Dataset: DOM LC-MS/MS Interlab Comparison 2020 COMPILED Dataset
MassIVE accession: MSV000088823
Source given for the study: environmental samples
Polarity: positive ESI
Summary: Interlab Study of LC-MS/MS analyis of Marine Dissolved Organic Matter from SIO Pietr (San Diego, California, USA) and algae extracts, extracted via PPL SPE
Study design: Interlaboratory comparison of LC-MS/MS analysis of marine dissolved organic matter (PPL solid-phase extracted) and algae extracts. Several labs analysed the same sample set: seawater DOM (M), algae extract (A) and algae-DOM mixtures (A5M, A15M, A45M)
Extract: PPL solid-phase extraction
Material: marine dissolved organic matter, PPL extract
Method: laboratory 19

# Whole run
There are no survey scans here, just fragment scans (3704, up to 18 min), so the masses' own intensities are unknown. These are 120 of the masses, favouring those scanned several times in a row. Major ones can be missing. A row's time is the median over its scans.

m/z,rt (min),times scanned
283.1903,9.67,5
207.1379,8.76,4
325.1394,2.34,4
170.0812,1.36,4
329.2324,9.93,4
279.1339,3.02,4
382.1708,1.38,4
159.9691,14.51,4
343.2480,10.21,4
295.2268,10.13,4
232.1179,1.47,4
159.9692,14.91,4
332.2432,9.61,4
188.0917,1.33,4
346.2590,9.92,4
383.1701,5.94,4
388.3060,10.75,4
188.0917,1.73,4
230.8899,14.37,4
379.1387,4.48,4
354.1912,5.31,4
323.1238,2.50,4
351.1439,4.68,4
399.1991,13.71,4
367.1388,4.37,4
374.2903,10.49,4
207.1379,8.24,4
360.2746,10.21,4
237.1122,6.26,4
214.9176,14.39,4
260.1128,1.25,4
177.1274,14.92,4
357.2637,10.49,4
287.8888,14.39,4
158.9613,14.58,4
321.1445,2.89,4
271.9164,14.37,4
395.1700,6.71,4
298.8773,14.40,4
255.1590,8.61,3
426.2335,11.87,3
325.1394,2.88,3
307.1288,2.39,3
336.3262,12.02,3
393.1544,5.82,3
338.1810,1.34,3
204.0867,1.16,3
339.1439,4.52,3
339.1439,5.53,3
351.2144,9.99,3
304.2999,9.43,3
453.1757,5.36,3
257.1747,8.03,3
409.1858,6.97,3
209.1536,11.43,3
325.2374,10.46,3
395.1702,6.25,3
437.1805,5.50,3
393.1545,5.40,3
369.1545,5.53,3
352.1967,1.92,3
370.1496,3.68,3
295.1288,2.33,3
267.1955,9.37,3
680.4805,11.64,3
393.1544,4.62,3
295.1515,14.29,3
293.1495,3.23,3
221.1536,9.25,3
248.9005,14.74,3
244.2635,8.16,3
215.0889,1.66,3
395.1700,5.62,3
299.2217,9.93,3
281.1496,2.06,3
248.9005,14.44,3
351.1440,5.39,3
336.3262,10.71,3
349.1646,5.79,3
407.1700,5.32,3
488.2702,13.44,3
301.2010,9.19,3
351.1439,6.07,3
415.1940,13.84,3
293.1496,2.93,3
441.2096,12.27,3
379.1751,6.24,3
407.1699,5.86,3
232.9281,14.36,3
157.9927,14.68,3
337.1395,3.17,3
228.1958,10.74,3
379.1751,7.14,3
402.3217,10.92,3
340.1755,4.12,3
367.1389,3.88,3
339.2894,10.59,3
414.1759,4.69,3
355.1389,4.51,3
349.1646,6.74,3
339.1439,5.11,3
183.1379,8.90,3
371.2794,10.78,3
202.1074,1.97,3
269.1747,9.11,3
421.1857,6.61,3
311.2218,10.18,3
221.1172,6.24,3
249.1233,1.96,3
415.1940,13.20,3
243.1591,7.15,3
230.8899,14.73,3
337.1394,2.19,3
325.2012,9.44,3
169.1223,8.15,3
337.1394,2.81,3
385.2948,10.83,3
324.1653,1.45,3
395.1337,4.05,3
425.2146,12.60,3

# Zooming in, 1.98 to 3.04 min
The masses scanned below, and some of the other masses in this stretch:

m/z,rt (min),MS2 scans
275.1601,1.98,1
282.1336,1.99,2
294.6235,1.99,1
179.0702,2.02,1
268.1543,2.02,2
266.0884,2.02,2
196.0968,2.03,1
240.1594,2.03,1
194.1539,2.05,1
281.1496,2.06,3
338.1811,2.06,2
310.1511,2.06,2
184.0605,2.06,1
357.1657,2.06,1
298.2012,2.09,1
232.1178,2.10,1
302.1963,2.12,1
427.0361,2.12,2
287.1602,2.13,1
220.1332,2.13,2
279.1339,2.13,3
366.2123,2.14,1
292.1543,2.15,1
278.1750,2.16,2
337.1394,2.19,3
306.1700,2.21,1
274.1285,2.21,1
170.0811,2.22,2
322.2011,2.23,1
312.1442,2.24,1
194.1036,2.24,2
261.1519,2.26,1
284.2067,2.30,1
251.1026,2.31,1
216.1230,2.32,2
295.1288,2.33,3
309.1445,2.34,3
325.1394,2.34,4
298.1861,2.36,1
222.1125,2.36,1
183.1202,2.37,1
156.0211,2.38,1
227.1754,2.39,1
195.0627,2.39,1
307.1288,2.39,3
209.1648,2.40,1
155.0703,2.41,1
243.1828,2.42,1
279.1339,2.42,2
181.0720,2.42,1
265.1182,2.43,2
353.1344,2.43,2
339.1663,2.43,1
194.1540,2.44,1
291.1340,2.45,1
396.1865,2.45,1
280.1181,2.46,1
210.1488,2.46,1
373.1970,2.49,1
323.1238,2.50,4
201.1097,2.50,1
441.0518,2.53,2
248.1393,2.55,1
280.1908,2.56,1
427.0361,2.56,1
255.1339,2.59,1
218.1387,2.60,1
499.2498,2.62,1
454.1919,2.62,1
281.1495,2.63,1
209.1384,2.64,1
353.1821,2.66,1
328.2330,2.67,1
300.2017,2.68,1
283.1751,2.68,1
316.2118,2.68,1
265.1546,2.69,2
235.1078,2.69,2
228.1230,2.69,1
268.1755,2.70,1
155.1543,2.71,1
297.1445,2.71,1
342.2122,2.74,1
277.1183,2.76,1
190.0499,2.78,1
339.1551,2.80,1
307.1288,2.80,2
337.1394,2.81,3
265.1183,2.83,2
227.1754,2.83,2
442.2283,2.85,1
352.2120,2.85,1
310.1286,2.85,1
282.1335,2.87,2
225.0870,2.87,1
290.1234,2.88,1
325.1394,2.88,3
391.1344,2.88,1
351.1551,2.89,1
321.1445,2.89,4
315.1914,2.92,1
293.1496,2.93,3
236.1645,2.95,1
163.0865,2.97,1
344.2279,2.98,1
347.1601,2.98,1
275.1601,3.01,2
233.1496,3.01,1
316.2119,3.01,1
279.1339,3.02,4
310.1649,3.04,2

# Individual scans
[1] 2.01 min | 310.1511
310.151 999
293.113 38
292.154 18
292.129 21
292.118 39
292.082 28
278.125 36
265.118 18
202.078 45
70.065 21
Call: Reads as calcium adduct ion (CaC15H28NOS+).

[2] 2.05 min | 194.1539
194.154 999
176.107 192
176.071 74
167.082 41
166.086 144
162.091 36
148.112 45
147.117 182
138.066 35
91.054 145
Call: Likely formula C12H19NO ([M+H]+, ion C12H20NO+).

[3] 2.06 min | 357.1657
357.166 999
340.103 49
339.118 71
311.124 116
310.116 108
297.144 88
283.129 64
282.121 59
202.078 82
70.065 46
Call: Tentative composition C16H25N2O7+. Another ion of the same compound would help confirm this.
Fragment ions:
m/z 357.166 C16H25N2O7+ precursor
m/z 311.124 C14H19N2O6+ (loss of C2H6O)
m/z 310.116 C14H18N2O6+•
m/z 297.144 C14H21N2O5+ (loss of C2H4O2)
m/z 283.129 C13H19N2O5+ (loss of C3H6O2)
m/z 282.121 C13H18N2O5+•
m/z 70.065 C4H8N+

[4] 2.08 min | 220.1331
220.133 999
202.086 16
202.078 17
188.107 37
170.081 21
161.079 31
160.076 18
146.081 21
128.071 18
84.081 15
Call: Tentative composition C13H18NO2+.
Fragment ions:
m/z 220.133 C13H18NO2+ precursor
m/z 188.107 C12H14NO+ (loss of CH4O)
m/z 160.076 C10H10NO+ (loss of C3H8O)
m/z 128.071 C6H10NO2+ (loss of C7H8)
m/z 84.081 C5H10N+ (loss of C8H8O2)

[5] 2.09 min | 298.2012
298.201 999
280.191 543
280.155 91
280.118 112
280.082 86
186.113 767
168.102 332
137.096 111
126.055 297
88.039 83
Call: The ion is C16H28NO4+.
Fragment ions:
m/z 298.201 C16H28NO4+ precursor
m/z 280.191 C16H26NO3+ (loss of H2O)
m/z 186.113 C9H16NO3+ (loss of C7H12O)
m/z 168.102 C9H14NO2+ (loss of C7H14O2)
m/z 137.096 C9H13O+ (loss of C7H15NO3)
m/z 126.055 C6H8NO2+ (loss of C10H20O2)
m/z 88.039 C3H6NO2+

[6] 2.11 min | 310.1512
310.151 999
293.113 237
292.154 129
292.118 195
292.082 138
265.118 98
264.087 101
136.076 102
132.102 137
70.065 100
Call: Reads as calcium adduct ion (CaC15H28NOS+).

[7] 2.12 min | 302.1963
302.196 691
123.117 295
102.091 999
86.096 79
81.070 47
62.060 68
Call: [M+H]+ of C15H27NO5; best candidate, uncertain: CC1(C)CC(OC(=O)CCC(=O)O)CC(C)(C)N1CCO.
Candidates for C15H27NO5 [M+H]+, with the chance of each:
64% CC1(C)CC(OC(=O)CCC(=O)O)CC(C)(C)N1CCO
5% CC1(C)CC(O)CC(C)(C)N1CCOC(=O)CCC(=O)O
4% CCON1C(C)(C)CC(OC(=O)CCC(=O)O)CC1(C)C
3% CC(O)N1C(C)(C)CC(OC(=O)CCC(=O)O)CC1(C)C
24% not listed
Fragment ions:
m/z 302.196 C15H28NO5+ precursor
m/z 123.117 C9H15+ (loss of C6H13NO5)
m/z 102.091 C5H12NO+
m/z 86.096 C5H12N+
m/z 81.070 C6H9+
m/z 62.060 C2H8NO+

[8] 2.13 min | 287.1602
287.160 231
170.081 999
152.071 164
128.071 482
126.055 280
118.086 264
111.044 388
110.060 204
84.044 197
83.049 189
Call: The ion is C13H23N2O5+.
Fragment ions:
m/z 287.160 C13H23N2O5+ precursor
m/z 170.081 C8H12NO3+ (loss of C5H11NO2)
m/z 152.071 C8H10NO2+ (loss of C5H13NO3)
m/z 128.071 C6H10NO2+ (loss of C7H13NO3)
m/z 126.055 C6H8NO2+ (loss of C7H15NO3)
m/z 118.086 C5H12NO2+ (loss of C8H11NO3)
m/z 111.044 C6H7O2+ (loss of C7H16N2O3)
m/z 110.060 C6H8NO+ (loss of C7H15NO4)
m/z 84.044 C4H6NO+
m/z 83.049 C5H7O+

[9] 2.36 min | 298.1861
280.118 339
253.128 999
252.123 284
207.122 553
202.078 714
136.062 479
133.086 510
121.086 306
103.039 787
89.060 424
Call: The ion is C12H28NO7+.
Fragment ions:
m/z 253.128 C10H21O7+ (loss of C2H7N)
m/z 207.122 C9H19O5+ (loss of C3H9NO2)
m/z 133.086 C6H13O3+ (loss of C6H15NO4)
m/z 103.039 C4H7O3+
m/z 89.060 C4H9O2+

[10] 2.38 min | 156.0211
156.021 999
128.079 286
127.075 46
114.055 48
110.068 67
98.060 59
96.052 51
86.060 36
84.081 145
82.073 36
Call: No confident match or formula.

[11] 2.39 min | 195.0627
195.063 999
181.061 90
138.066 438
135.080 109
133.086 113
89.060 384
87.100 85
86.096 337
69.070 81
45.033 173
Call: Fragments with one fitting formula: 138.066 C6H8N3O+, 89.060 C4H9O2+, 69.070 C5H9+, 45.033 C2H5O+.

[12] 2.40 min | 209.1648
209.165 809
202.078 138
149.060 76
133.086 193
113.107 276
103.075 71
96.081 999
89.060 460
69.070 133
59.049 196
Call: Tentative composition C12H21N2O+.
Fragment ions:
m/z 209.165 C12H21N2O+ precursor
m/z 113.107 C6H13N2+ (loss of C6H8O)
m/z 96.081 C6H10N+ (loss of C6H11NO)
m/z 69.070 C5H9+ (loss of C7H12N2O)
m/z 59.049 C3H7O+ (loss of C9H14N2)

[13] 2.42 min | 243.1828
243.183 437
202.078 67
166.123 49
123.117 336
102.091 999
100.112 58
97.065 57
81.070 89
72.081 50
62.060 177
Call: Fragments with one fitting formula: 123.117 C9H15+, 102.091 C5H12NO+, 100.112 C6H14N+, 81.070 C6H9+, 62.060 C2H8NO+.

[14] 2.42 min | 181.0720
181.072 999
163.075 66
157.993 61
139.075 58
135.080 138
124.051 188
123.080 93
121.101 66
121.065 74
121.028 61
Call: Likely formula C7H8N4O2 ([M+H]+, ion C7H9N4O2+).

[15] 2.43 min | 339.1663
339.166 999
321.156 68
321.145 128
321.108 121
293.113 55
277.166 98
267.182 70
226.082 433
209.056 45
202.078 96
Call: Tentative composition C15H23N4O5+.
Fragment ions:
m/z 339.166 C15H23N4O5+ precursor
m/z 321.156 C15H21N4O4+ (loss of H2O)
m/z 293.113 C14H17N2O5+ (loss of CH6N2)
m/z 277.166 C14H21N4O2+ (loss of CH2O3)
m/z 267.182 C13H23N4O2+ (loss of C2O3)
m/z 226.082 C9H12N3O4+ (loss of C6H11NO)
m/z 209.056 C9H9N2O4+ (loss of C6H14N2O)

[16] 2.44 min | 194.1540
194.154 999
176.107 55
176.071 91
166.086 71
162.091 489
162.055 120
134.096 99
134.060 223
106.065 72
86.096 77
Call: Likely formula C12H19NO ([M+H]+, ion C12H20NO+).

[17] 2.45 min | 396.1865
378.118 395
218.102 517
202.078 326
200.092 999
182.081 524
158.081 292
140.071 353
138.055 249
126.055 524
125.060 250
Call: Likely formula C16H29NO10 ([M+H]+, ion C16H30NO10+). Likely class: Organooxygen compounds.
Fragment ions:
m/z 218.102 C9H16NO5+ (loss of C7H14O5)
m/z 200.092 C9H14NO4+ (loss of C7H16O6)
m/z 182.081 C9H12NO3+
m/z 158.081 C7H12NO3+
m/z 140.071 C7H10NO2+
m/z 138.055 C7H8NO2+
m/z 126.055 C6H8NO2+
m/z 125.060 C7H9O2+

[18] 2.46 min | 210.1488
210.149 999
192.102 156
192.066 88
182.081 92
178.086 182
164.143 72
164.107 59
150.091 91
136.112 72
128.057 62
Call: Tentative composition C12H20NO2+.

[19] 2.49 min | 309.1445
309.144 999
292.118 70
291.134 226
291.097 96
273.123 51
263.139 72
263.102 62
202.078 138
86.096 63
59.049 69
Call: Tentative composition C15H21N2O5+.
Fragment ions:
m/z 309.144 C15H21N2O5+ precursor
m/z 292.118 C15H18NO5+ (loss of NH3)
m/z 291.134 C15H19N2O4+ (loss of H2O)
m/z 273.123 C15H17N2O3+ (loss of 2 H2O)
m/z 263.139 C14H19N2O3+ (loss of CH2O2)
m/z 263.102 C13H15N2O4+ (loss of C2H6O)
m/z 86.096 C5H12N+
m/z 59.049 C3H7O+

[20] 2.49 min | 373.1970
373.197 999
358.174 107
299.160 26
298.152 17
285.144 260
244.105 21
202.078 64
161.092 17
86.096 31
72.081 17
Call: Likely formula C17H28N2O7 ([M+H]+, ion C17H29N2O7+). Likely class: Carboxylic acids and derivatives. This scan alone may not settle the call.
Fragment ions:
m/z 373.197 C17H29N2O7+ precursor
m/z 358.174 C16H26N2O7+•
m/z 299.160 C14H23N2O5+ (loss of C3H6O2)
m/z 285.144 C13H21N2O5+ (loss of C4H8O2)
m/z 161.092 C6H13N2O3+
m/z 86.096 C5H12N+
m/z 72.081 C4H10N+

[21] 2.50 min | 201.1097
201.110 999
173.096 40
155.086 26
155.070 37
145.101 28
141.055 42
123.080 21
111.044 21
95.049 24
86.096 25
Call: Fragments with one fitting formula: 155.070 C8H11O3+, 141.055 C7H9O3+.

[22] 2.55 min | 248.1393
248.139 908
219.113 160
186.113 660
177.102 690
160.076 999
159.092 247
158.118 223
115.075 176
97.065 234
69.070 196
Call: Tentatively 3-amino-N-[2-(5-hydroxy-1H-indol-3-yl)ethyl]propanamide, NCCC(=O)NCCc1c[nH]c2ccc(O)cc12 or a related isomer (C13H17N3O2, [M+H]+). This scan alone may not settle the call.
Candidates for C13H17N3O2 [M+H]+, with the chance of each:
15% 3-amino-N-[2-(5-hydroxy-1H-indol-3-yl)ethyl]propanamide, NCCC(=O)NCCc1c[nH]c2ccc(O)cc12
85% not listed
Fragment ions:
m/z 248.139 C13H18N3O2+ precursor
m/z 219.113 C12H15N2O2+ (loss of CH3N)
m/z 177.102 C10H13N2O+ (loss of C3H5NO)
m/z 160.076 C10H10NO+ (loss of C3H8N2O)
m/z 159.092 C10H11N2+ (loss of C3H7NO2)
m/z 115.075 C6H11O2+ (loss of C7H7N3)
m/z 97.065 C6H9O+ (loss of C7H9N3O)
m/z 69.070 C5H9+ (loss of C8H9N3O2)

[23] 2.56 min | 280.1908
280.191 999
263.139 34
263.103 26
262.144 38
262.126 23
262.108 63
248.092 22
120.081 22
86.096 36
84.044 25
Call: Tentative composition C16H26NO3+. This scan alone may not settle the call.

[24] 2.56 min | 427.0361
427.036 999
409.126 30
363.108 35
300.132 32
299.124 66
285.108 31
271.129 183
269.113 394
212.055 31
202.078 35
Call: No confident match or formula.

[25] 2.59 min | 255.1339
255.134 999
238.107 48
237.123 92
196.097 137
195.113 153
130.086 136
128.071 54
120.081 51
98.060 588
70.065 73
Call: The ion is C12H19N2O4+.
Fragment ions:
m/z 255.134 C12H19N2O4+ precursor
m/z 238.107 C12H16NO4+ (loss of NH3)
m/z 237.123 C12H17N2O3+ (loss of H2O)
m/z 196.097 C10H14NO3+ (loss of C2H5NO)
m/z 195.113 C10H15N2O2+ (loss of C2H4O2)
m/z 130.086 C6H12NO2+ (loss of C6H7NO2)
m/z 128.071 C6H10NO2+ (loss of C6H9NO2)
m/z 120.081 C8H10N+ (loss of C4H9NO4)
m/z 98.060 C5H8NO+ (loss of C7H11NO3)
m/z 70.065 C4H8N+ (loss of C8H11NO4)

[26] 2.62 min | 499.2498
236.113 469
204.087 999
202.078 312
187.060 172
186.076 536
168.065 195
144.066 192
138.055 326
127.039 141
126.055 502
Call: Likely formula C20H35NO12 ([M+NH4]+, ion C20H39N2O12+). Likely class: Organooxygen compounds.
Fragment ions:
m/z 236.113 C9H18NO6+
m/z 204.087 C8H14NO5+
m/z 187.060 C8H11O5+
m/z 186.076 C8H12NO4+
m/z 168.065 C8H10NO3+
m/z 144.066 C6H10NO3+
m/z 138.055 C7H8NO2+
m/z 127.039 C6H7O3+
m/z 126.055 C6H8NO2+

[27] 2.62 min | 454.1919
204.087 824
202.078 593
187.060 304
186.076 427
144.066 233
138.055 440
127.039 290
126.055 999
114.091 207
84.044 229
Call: Likely formula C18H31NO12 ([M+H]+, ion C18H32NO12+).
Fragment ions:
m/z 204.087 C8H14NO5+
m/z 187.060 C8H11O5+
m/z 186.076 C8H12NO4+
m/z 144.066 C6H10NO3+
m/z 138.055 C7H8NO2+
m/z 127.039 C6H7O3+
m/z 126.055 C6H8NO2+
m/z 114.091 C6H12NO+
m/z 84.044 C4H6NO+

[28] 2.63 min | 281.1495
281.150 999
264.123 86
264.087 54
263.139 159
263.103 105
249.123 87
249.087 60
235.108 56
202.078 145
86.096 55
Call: The ion is C14H21N2O4+. This scan alone may not settle the call.
Fragment ions:
m/z 281.150 C14H21N2O4+ precursor
m/z 264.123 C14H18NO4+ (loss of NH3)
m/z 263.139 C14H19N2O3+ (loss of H2O)
m/z 249.123 C13H17N2O3+ (loss of CH4O)
m/z 235.108 C12H15N2O3+ (loss of C2H6O)
m/z 86.096 C5H12N+ (loss of C9H9NO4)

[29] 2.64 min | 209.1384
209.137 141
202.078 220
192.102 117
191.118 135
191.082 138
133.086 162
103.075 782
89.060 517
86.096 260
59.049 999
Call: Fragments with one fitting formula: 133.086 C6H13O3+, 103.075 C5H11O2+, 89.060 C4H9O2+, 86.096 C5H12N+, 59.049 C3H7O+.

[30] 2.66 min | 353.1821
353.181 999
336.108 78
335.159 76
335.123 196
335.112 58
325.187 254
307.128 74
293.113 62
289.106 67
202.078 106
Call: Tentative composition C16H25N4O5+.
Fragment ions:
m/z 353.181 C16H25N4O5+ precursor
m/z 325.187 C15H25N4O4+ (loss of CO)
m/z 307.128 C15H19N2O5+ (loss of CH6N2)
m/z 293.113 C14H17N2O5+ (loss of C2H8N2)
m/z 289.106 C14H15N3O4+•

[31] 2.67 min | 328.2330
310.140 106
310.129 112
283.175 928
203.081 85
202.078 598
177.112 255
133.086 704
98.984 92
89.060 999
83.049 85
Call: [M+NH4]+ of C14H30O7; best candidate, uncertain: CCOCCOCCOCCOCCOCCOCCO.
Candidates for C14H30O7 [M+NH4]+, with the chance of each:
58% CCOCCOCCOCCOCCOCCOCCO
42% not listed
Fragment ions:
m/z 283.175 C12H27O7+ (loss of C2H7N)
m/z 177.112 C8H17O4+
m/z 133.086 C6H13O3+
m/z 89.060 C4H9O2+
m/z 83.049 C5H7O+

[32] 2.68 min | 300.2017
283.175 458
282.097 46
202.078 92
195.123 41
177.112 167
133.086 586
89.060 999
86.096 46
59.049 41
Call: Hexaethylene glycol, OCCOCCOCCOCCOCCOCCO; C12H26O7, [M+NH4]+. No standard was run. Likely class: Organooxygen compounds.
Candidates for C12H26O7 [M+NH4]+, with the chance of each:
93% Hexaethylene glycol, OCCOCCOCCOCCOCCOCCO
7% not listed
Fragment ions:
m/z 283.175 C12H27O7+ (loss of NH3)
m/z 195.123 C8H19O5+ (*OCCOCCOCCOCCO)
m/z 133.086 C6H13O3+ (*CCOCCOCCO)
m/z 89.060 C4H9O2+ (*CCOCCO)
m/z 59.049 C3H7O+

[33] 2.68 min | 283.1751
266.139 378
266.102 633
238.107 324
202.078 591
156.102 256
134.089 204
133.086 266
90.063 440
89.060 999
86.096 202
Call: Comes out with scan 32, and the two masses fit one molecule, C12H26O7, as [M+NH4]+ there and [M+H]+ here. From this scan alone: Fragments with one fitting formula: 156.102 C8H14NO2+, 133.086 C6H13O3+, 89.060 C4H9O2+, 86.096 C5H12N+.

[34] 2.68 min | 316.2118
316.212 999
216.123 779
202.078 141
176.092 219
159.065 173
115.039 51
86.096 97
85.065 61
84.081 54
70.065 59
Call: [M+H]+ of C16H29NO5; best candidate, uncertain: COC(=O)CCC(=O)OCCN1C(C)(C)CC(O)CC1(C)C.
Candidates for C16H29NO5 [M+H]+, with the chance of each:
61% COC(=O)CCC(=O)OCCN1C(C)(C)CC(O)CC1(C)C
6% C=C(CC(=O)OC)OOCCN1C(C)(C)CC(O)CC1(C)C
3% COC(=O)CCC(=O)OCCN1C(C)(C)CCC(O)C1(C)C
30% not listed
Fragment ions:
m/z 316.212 C16H30NO5+ precursor
m/z 216.123 C10H18NO4+ (loss of C6H12O)
m/z 176.092 C7H14NO4+ (loss of C9H16O)
m/z 159.065 C7H11O4+ (loss of C9H19NO)
m/z 115.039 C5H7O3+
m/z 86.096 C5H12N+
m/z 85.065 C5H9O+
m/z 84.081 C5H10N+
m/z 70.065 C4H8N+

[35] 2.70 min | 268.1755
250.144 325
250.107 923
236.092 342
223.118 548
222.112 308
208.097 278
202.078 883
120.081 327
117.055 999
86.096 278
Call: Tentative composition C11H26NO6+. The call may need more than this one scan.

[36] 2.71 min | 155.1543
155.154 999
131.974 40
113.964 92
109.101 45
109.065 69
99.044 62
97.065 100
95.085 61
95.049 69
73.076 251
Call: Likely formula C9H18N2 ([M+H]+, ion C9H19N2+).

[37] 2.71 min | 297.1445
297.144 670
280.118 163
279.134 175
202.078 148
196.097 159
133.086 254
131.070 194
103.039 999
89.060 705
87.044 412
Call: Reads as magnesium adduct ion (MgC10H26N2O4Cl+).

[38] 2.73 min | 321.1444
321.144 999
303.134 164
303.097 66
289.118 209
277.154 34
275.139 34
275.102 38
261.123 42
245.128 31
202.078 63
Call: The ion is C16H21N2O5+. This scan alone may not settle the call.
Fragment ions:
m/z 321.144 C16H21N2O5+ precursor
m/z 303.134 C16H19N2O4+ (loss of H2O)
m/z 289.118 C15H17N2O4+ (loss of CH4O)
m/z 277.154 C15H21N2O3+ (loss of CO2)
m/z 275.139 C15H19N2O3+ (loss of CH2O2)
m/z 275.102 C14H15N2O4+ (loss of C2H6O)
m/z 261.123 C14H17N2O3+ (loss of C2H4O2)
m/z 245.128 C14H17N2O2+ (loss of C2H4O3)

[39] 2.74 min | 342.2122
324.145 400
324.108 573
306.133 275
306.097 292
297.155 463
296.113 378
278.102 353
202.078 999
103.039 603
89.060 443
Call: The ion is C14H32NO8+. This scan alone may not settle the call.

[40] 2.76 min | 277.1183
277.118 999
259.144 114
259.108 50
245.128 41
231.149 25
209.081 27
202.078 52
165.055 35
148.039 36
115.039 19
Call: Tentative composition C14H17N2O4+.
Fragment ions:
m/z 277.118 C14H17N2O4+ precursor
m/z 259.108 C14H15N2O3+ (loss of H2O)
m/z 209.081 C11H13O4+ (loss of C3H4N2)
m/z 165.055 C9H9O3+ (loss of C5H8N2O)
m/z 148.039 C8H6NO2+ (loss of C6H11NO2)
m/z 115.039 C5H7O3+ (loss of C9H10N2O)

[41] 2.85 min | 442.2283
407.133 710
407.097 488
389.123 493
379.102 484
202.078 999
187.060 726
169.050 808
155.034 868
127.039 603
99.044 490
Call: Tentative composition C18H36NO11+. Another ion of the same compound would help confirm this.
Fragment ions:
m/z 187.060 C8H11O5+
m/z 169.050 C8H9O4+
m/z 155.034 C7H7O4+
m/z 127.039 C6H7O3+
m/z 99.044 C5H7O2+

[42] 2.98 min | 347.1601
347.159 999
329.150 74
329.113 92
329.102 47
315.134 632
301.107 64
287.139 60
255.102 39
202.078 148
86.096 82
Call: Ion C18H23N2O5+; neutral C18H22N2O5, RDBE 9; structure open.
Fragment ions:
m/z 347.159 C18H23N2O5+ precursor
m/z 329.150 C18H21N2O4+ (loss of H2O)
m/z 315.134 C17H19N2O4+ (loss of CH4O)
m/z 301.107 C17H17O5+ (loss of CH6N2)
m/z 287.139 C16H19N2O3+ (loss of C2H4O2)
m/z 255.102 C16H15O3+ (loss of C2H8N2O2)
m/z 86.096 C5H12N+

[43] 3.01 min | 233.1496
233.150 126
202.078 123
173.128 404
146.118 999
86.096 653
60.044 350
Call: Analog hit: Serylleucine | CC(C)CC(NC(=O)C(N)CO)C(=O)O | [M+H]+ | delta +14.0157 | +CH2. Ion C10H21N2O4+, neutral C10H20N2O4. Likely change: one more CH2 (methylated form or homolog). The formula is firmer than the structure.
Fragment ions:
m/z 233.150 C10H21N2O4+ precursor
m/z 173.128 C8H17N2O2+ (loss of C2H4O2)
m/z 146.118 C7H16NO2+ (loss of C3H5NO2)
m/z 86.096 C5H12N+ (loss of C5H9NO4)
m/z 60.044 C2H6NO+ (loss of C8H15NO3)

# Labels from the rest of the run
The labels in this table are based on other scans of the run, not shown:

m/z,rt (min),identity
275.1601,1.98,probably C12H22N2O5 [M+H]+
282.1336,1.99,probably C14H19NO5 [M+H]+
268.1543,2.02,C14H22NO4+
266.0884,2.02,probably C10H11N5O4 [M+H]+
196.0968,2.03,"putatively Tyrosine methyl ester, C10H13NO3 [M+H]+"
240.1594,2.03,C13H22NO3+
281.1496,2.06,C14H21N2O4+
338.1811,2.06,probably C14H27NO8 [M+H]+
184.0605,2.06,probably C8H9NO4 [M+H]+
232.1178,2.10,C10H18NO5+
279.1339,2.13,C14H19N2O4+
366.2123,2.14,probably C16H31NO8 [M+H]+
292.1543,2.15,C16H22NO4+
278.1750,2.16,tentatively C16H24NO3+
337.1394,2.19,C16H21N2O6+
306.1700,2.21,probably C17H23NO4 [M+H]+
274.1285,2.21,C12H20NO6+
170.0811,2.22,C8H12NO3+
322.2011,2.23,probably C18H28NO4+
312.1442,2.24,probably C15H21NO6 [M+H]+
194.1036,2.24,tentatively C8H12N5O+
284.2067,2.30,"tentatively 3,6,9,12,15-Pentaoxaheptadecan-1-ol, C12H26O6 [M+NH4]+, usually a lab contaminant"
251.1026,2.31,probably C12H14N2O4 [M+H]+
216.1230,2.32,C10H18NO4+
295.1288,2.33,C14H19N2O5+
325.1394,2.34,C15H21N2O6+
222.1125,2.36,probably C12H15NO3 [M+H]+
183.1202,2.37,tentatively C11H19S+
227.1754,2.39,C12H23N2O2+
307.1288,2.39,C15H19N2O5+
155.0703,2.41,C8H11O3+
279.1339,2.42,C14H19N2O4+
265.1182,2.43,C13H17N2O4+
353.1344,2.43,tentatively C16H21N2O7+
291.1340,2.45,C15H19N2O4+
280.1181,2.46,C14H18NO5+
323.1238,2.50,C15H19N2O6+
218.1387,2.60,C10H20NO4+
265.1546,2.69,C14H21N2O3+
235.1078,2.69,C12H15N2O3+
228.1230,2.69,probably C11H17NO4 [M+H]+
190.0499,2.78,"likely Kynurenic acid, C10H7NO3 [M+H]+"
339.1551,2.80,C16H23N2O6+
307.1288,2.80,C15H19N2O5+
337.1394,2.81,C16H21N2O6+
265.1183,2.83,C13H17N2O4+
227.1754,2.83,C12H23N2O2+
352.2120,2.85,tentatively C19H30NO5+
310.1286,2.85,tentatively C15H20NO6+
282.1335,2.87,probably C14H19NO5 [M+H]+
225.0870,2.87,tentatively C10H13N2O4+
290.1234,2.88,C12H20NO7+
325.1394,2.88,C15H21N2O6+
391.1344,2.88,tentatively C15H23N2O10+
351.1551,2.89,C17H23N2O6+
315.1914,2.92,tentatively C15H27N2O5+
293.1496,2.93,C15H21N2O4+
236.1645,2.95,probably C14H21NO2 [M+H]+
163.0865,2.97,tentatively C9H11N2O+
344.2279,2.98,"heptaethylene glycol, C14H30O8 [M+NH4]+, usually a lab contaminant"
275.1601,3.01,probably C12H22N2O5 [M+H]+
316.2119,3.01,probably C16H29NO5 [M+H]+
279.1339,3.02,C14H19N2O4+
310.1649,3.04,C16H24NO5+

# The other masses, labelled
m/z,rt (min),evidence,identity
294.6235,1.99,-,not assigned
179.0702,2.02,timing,probably [M+H-NH3]+ of the molecule that gives 196.0968 (putatively Tyrosine methyl ester)
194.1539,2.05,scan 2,probably C12H19NO [M+H]+
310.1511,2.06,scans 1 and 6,probably a calcium adduct ion
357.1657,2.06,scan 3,tentatively C16H25N2O7+
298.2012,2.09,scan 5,C16H28NO4+
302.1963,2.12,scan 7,"tentatively CC1(C)CC(OC(=O)CCC(=O)O)CC(C)(C)N1CCO, C15H27NO5 [M+H]+, usually a lab contaminant"
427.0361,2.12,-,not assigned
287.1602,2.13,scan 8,C13H23N2O5+
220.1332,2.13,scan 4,tentatively C13H18NO2+
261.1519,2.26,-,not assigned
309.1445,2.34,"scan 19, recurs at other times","tentatively C15H21N2O5+ (perhaps background, or a peak's tail)"
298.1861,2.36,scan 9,C12H28NO7+
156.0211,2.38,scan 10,not assigned
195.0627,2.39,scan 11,not assigned
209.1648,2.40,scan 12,tentatively C12H21N2O+
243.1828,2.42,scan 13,not assigned
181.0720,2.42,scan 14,probably C7H8N4O2 [M+H]+
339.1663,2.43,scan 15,tentatively C15H23N4O5+
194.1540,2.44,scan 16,probably C12H19NO [M+H]+
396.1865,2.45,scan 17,probably C16H29NO10 [M+H]+
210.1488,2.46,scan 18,tentatively C12H20NO2+
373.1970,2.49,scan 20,probably C17H28N2O7 [M+H]+
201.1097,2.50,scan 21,not assigned
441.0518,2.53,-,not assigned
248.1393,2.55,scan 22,"tentatively 3-amino-N-[2-(5-hydroxy-1H-indol-3-yl)ethyl]propanamide or an isomer, C13H17N3O2 [M+H]+"
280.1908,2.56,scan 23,tentatively C16H26NO3+
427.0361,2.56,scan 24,not assigned
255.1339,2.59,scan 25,C12H19N2O4+
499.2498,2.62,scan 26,probably C20H35NO12 [M+NH4]+
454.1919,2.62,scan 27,probably C18H31NO12 [M+H]+
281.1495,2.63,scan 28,probably C14H21N2O4+
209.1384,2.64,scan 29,not assigned
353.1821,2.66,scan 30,tentatively C16H25N4O5+
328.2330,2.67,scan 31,"tentatively CCOCCOCCOCCOCCOCCOCCO, C14H30O7 [M+NH4]+, usually a lab contaminant"
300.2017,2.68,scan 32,"Hexaethylene glycol, C12H26O7 [M+NH4]+, usually a lab contaminant"
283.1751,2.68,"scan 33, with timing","probably [M+H]+ of the molecule that gives 300.2017 (Hexaethylene glycol), usually a lab contaminant"
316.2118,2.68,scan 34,"tentatively COC(=O)CCC(=O)OCCN1C(C)(C)CC(O)CC1(C)C, C16H29NO5 [M+H]+, usually a lab contaminant"
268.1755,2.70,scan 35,tentatively C11H26NO6+
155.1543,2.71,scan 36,probably C9H18N2 [M+H]+
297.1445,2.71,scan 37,probably a magnesium adduct ion
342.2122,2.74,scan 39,probably C14H32NO8+
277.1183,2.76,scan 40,tentatively C14H17N2O4+
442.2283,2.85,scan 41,tentatively C18H36NO11+
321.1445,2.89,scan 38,probably C16H21N2O5+
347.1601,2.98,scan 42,C18H23N2O5+
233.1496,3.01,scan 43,probably C10H20N2O4 [M+H]+

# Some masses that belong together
- At 2.03 min, 2 masses probably come from one molecule, putatively Tyrosine methyl ester (C10H13NO3): 196.0968 [M+H]+ and 179.0702 [M+H-NH3]+.
- At 2.68 min, 2 masses probably come from one molecule, Hexaethylene glycol (C12H26O7), usually a lab contaminant: 300.2017 [M+NH4]+ and 283.1751 [M+H]+.